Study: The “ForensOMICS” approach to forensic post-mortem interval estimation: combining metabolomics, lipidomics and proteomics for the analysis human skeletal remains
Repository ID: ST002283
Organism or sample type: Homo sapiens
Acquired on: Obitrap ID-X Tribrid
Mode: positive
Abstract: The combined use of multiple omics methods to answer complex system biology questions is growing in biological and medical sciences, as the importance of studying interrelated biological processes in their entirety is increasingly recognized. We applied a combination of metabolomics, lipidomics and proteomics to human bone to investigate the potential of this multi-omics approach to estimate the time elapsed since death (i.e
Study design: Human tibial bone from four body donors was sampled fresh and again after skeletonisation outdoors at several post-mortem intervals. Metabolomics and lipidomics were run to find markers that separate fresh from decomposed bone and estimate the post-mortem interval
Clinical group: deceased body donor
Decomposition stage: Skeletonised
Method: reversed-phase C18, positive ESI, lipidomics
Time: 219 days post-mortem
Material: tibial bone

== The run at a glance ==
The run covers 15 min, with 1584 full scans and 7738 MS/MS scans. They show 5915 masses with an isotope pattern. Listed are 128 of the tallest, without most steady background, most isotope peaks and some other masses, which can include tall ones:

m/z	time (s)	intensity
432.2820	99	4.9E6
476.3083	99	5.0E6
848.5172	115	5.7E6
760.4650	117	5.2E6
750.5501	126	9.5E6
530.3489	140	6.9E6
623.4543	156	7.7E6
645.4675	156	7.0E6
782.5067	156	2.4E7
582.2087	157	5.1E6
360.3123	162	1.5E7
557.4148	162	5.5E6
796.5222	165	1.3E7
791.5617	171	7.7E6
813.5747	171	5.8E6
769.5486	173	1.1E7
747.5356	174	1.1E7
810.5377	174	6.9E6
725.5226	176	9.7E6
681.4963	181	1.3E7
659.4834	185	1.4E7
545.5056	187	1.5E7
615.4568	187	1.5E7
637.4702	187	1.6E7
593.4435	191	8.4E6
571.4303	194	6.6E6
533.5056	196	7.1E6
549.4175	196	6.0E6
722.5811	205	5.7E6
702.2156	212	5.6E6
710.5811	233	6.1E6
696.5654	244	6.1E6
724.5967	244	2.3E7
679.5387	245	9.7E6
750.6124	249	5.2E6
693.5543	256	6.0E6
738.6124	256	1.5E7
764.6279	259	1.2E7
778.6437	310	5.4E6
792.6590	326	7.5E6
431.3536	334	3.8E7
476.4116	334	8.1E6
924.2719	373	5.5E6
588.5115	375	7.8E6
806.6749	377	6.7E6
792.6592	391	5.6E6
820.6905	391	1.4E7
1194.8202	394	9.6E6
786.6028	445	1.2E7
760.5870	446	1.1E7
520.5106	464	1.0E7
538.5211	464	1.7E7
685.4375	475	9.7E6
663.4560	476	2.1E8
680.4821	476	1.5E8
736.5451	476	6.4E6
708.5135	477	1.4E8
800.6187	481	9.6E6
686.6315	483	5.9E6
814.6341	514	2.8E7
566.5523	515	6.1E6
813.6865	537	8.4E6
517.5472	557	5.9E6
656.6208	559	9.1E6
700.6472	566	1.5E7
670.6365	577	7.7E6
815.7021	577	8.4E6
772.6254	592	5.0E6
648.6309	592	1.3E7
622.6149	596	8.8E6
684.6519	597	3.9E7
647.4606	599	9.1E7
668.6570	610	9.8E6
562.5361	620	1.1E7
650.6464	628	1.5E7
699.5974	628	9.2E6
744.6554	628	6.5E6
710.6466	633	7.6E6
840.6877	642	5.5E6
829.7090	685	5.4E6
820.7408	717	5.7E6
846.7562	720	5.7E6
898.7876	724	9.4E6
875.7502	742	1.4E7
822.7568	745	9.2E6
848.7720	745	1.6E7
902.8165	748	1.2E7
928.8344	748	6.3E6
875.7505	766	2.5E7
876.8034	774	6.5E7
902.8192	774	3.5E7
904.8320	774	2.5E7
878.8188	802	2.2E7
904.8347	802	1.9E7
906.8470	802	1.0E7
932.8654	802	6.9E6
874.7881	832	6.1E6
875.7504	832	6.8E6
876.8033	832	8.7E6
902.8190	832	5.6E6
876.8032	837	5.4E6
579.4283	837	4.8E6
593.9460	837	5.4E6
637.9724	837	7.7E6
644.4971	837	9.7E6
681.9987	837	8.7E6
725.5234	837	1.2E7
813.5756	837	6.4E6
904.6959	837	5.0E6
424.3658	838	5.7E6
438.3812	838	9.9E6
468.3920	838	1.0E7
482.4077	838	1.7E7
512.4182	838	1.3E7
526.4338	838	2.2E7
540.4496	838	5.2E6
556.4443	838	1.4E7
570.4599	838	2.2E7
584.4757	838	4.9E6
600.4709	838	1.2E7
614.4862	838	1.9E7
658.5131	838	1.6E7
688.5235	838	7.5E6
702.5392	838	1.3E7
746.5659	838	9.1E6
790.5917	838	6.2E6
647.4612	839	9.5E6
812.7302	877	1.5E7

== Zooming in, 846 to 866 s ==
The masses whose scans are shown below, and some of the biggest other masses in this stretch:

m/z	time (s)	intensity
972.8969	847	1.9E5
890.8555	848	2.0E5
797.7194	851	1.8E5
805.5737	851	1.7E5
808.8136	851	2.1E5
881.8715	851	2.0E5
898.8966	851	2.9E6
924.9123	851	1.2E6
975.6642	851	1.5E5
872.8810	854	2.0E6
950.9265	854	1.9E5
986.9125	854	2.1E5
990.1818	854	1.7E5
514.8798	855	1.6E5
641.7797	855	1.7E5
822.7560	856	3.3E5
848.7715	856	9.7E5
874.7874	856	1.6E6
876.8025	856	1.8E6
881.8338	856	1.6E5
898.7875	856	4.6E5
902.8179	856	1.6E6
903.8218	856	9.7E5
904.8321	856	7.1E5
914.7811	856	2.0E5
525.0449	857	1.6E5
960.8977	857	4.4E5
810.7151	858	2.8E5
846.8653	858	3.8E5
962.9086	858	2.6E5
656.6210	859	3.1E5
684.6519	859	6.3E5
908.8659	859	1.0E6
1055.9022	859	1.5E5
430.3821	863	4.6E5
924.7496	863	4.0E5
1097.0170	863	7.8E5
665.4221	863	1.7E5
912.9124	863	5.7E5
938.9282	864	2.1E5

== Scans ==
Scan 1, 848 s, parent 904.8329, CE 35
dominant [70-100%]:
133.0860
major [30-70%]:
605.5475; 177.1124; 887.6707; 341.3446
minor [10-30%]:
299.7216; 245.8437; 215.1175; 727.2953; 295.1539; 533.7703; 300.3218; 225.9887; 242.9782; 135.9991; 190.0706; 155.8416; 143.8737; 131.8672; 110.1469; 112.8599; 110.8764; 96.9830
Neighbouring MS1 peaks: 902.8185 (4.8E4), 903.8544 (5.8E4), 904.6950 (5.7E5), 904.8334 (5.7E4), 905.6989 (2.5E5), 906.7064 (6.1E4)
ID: Composition C57H110NO6+; not identified further. This scan alone may not settle the call. The spectrum may be mixed.

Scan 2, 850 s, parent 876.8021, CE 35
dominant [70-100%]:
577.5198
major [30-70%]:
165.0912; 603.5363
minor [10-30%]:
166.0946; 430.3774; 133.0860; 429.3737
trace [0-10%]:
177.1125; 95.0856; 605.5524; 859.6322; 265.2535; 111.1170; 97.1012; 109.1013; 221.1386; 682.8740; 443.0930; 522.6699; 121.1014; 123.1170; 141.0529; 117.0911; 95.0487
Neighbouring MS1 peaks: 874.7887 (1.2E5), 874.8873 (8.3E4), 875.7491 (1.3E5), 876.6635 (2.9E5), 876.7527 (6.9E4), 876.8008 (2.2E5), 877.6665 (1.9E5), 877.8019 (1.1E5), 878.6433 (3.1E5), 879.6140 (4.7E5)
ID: C55H106NO6+; most likely C55H102O6 as [M+NH4]+. No structure assigned. (p = 0.98) Class: Glycerolipids.

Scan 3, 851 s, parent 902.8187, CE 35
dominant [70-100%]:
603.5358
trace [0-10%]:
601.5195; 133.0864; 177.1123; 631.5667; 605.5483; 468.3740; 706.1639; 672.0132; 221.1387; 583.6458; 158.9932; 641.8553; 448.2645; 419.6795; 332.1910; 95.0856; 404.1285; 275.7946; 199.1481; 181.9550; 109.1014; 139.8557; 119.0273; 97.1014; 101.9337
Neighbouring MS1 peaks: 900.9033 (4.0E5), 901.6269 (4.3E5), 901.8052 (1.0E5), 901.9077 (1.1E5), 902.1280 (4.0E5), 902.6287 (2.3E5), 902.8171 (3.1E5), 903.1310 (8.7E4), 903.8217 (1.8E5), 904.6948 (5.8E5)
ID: C57H108NO6+; most likely C57H104O6 as [M+NH4]+. No structure assigned. (p = 0.92) Class: Glycerolipids.

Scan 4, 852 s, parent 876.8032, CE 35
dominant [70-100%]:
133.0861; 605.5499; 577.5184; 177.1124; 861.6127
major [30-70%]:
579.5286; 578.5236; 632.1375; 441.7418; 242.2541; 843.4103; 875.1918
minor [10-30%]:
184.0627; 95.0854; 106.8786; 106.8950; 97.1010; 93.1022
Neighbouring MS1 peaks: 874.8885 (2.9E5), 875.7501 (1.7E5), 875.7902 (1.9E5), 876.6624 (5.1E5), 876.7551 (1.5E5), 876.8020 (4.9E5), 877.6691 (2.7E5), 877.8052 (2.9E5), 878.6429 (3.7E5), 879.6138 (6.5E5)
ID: Ion formula probably C55H106NO6+. The spectrum may be mixed.

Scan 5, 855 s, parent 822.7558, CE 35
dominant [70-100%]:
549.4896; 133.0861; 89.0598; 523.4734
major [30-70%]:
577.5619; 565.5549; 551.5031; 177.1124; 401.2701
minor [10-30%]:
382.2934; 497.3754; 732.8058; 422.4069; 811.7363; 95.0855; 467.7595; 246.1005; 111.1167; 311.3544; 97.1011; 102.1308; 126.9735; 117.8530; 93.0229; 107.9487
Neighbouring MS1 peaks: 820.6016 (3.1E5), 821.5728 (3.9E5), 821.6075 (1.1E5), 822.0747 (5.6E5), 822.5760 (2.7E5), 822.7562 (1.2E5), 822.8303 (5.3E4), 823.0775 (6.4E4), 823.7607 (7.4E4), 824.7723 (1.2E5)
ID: Ion formula probably C51H100NO6+. (p = 0.80) Class: Glycerolipids. The spectrum may be mixed.

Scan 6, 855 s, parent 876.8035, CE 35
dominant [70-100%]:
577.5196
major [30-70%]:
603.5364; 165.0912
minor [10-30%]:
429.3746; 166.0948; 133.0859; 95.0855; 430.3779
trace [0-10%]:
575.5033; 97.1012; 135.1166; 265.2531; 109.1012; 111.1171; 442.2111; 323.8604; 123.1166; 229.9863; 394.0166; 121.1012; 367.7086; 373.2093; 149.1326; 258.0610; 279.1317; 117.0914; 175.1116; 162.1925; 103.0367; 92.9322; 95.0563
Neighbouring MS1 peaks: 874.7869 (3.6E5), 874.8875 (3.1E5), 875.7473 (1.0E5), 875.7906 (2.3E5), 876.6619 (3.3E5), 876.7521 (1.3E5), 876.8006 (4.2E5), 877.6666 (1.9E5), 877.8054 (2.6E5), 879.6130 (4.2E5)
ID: C55H106NO6+; most likely C55H102O6 as [M+NH4]+. No structure assigned. (p = 0.97) Class: Glycerolipids.

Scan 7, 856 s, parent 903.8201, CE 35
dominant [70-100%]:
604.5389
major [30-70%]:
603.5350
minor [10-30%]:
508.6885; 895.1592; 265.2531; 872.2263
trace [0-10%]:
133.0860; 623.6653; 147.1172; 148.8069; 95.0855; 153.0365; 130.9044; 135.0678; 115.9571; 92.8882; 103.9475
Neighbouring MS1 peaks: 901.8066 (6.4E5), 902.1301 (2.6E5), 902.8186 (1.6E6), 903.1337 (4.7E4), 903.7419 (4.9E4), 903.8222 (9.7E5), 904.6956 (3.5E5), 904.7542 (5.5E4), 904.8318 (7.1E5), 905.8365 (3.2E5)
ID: Composition C57H108NO6+; not identified further. The selected precursor is its M+1 isotope peak.

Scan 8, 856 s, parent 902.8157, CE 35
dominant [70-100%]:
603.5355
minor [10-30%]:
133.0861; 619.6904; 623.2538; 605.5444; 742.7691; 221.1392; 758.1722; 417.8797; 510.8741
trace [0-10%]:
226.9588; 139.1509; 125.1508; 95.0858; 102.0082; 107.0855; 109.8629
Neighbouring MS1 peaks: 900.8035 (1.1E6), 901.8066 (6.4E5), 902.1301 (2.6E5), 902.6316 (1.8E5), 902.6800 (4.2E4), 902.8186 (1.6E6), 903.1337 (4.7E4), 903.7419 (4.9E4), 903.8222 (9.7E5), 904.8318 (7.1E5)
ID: Level 3: TG 54:3 | C57H104O6 | [M+NH4]+. Only the total of carbons and double bonds is known.

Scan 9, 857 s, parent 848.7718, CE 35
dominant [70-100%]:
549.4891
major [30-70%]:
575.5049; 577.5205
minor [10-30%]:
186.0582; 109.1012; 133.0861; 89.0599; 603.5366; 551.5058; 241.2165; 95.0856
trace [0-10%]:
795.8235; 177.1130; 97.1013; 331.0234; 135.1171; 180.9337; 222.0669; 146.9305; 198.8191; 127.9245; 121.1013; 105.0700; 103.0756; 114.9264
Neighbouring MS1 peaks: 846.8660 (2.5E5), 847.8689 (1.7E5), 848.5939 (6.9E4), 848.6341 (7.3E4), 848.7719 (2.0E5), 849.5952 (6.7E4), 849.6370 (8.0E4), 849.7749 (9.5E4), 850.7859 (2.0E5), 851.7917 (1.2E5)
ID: triacylglycerol; TG 50:2; C53H98O6; [M+NH4]+. Sum composition; the individual chains are not resolved.

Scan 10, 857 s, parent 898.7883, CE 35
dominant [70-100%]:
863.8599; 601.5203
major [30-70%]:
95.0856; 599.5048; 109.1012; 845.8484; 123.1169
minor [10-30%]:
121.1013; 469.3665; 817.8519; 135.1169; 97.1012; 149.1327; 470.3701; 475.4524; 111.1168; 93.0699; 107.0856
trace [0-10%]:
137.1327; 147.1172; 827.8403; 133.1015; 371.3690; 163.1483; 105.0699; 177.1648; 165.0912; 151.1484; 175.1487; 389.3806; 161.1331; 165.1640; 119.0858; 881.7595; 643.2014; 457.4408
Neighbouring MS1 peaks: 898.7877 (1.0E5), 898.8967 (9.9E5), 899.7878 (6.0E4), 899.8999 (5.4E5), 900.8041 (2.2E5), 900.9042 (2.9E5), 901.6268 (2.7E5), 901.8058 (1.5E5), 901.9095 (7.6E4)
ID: Composition C57H104NO6+; not identified further. (p = 0.97) Class: Glycerolipids. The spectrum may be mixed.

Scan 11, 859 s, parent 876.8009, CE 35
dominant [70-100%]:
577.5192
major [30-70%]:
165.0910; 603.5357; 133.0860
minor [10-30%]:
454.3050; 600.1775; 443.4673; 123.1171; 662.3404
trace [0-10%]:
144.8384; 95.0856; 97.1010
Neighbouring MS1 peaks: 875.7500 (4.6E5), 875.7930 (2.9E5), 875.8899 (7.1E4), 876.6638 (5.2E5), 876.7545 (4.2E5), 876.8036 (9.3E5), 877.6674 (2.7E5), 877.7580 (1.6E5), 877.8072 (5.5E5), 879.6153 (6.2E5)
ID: C55H106NO6+; most likely C55H102O6 as [M+NH4]+. No structure assigned. (p = 0.93) Class: Glycerolipids.

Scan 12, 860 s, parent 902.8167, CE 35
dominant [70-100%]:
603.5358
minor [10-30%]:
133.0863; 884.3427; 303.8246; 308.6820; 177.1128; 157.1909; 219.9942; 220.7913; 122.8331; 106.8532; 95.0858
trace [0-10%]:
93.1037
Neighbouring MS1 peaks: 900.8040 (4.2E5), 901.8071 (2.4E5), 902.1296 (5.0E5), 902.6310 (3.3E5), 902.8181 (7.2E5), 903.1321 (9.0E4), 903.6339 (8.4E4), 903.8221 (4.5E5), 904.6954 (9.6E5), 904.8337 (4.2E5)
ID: Lipid: TG 54:3 (C57H104O6, [M+NH4]+).

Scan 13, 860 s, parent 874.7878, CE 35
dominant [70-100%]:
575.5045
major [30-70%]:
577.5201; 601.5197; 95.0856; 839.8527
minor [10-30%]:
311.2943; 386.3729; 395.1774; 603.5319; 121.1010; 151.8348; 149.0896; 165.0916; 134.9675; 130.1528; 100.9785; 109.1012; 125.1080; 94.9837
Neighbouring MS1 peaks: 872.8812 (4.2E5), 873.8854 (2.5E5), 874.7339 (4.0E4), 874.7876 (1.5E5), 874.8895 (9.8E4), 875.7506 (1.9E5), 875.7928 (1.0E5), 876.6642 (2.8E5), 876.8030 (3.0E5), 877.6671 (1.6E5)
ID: Level 3: TG 52:3 | C55H100O6 | [M+NH4]+. Only the total of carbons and double bonds is known.

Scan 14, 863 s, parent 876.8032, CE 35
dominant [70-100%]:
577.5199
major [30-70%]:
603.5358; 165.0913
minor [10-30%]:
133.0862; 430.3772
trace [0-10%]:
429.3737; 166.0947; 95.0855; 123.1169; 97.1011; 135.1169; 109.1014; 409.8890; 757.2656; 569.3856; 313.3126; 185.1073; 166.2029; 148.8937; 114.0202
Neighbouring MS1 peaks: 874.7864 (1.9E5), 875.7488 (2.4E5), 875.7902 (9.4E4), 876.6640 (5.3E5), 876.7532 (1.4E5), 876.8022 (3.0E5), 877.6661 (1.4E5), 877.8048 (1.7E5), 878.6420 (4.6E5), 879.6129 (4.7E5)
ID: C55H106NO6+; most likely C55H102O6 as [M+NH4]+. No structure assigned. (p = 0.97) Class: Glycerolipids.

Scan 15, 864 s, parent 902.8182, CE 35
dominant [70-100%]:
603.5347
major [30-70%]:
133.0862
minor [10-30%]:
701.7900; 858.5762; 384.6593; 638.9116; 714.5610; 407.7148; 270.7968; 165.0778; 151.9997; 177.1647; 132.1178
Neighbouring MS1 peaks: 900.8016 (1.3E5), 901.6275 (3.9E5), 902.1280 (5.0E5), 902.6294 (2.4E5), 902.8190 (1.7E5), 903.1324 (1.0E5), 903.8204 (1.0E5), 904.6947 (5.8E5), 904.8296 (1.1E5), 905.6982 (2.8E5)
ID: Composition C57H108NO6+; not identified further. (p = 0.97) Class: Glycerolipids.

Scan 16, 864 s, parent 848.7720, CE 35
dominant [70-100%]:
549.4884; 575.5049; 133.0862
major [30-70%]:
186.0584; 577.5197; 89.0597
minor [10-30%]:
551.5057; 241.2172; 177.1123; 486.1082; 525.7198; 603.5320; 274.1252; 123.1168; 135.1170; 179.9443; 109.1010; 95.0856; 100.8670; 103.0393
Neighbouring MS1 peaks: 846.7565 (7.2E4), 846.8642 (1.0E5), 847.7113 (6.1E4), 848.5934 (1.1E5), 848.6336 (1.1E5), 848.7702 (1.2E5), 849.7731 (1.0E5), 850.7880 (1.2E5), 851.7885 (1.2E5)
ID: Ion formula probably C53H102NO6+.

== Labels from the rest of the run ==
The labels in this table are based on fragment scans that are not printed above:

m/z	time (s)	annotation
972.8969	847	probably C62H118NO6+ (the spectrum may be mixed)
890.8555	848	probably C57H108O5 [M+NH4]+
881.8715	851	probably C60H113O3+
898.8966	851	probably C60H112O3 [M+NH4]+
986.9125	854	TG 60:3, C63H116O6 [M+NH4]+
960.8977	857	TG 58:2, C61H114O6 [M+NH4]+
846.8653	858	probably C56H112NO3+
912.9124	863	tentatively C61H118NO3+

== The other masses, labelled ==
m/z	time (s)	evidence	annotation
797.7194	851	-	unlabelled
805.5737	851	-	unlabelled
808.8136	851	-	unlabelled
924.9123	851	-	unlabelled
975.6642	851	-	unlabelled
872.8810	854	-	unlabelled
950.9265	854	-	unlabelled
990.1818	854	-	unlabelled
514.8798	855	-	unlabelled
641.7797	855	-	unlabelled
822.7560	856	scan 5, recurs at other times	tentatively C51H100NO6+ (the spectrum may be mixed) (perhaps background, or a peak's tail)
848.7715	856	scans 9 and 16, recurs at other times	TG 50:2, C53H98O6 [M+NH4]+ (perhaps background, or a peak's tail)
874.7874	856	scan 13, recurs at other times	TG 52:3, C55H100O6 [M+NH4]+ (perhaps background, or a peak's tail)
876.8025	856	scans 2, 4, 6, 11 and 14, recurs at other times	probably C55H102O6 [M+NH4]+ (perhaps background, or a peak's tail)
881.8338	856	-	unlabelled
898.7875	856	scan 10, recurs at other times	C57H104NO6+ (the spectrum may be mixed) (perhaps background, or a peak's tail)
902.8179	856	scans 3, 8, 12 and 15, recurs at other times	TG 54:3, C57H104O6 [M+NH4]+ (perhaps background, or a peak's tail)
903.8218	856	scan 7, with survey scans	probably an isotope peak of 902.8179
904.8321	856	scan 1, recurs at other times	probably C57H110NO6+ (the spectrum may be mixed) (perhaps background, or a peak's tail)
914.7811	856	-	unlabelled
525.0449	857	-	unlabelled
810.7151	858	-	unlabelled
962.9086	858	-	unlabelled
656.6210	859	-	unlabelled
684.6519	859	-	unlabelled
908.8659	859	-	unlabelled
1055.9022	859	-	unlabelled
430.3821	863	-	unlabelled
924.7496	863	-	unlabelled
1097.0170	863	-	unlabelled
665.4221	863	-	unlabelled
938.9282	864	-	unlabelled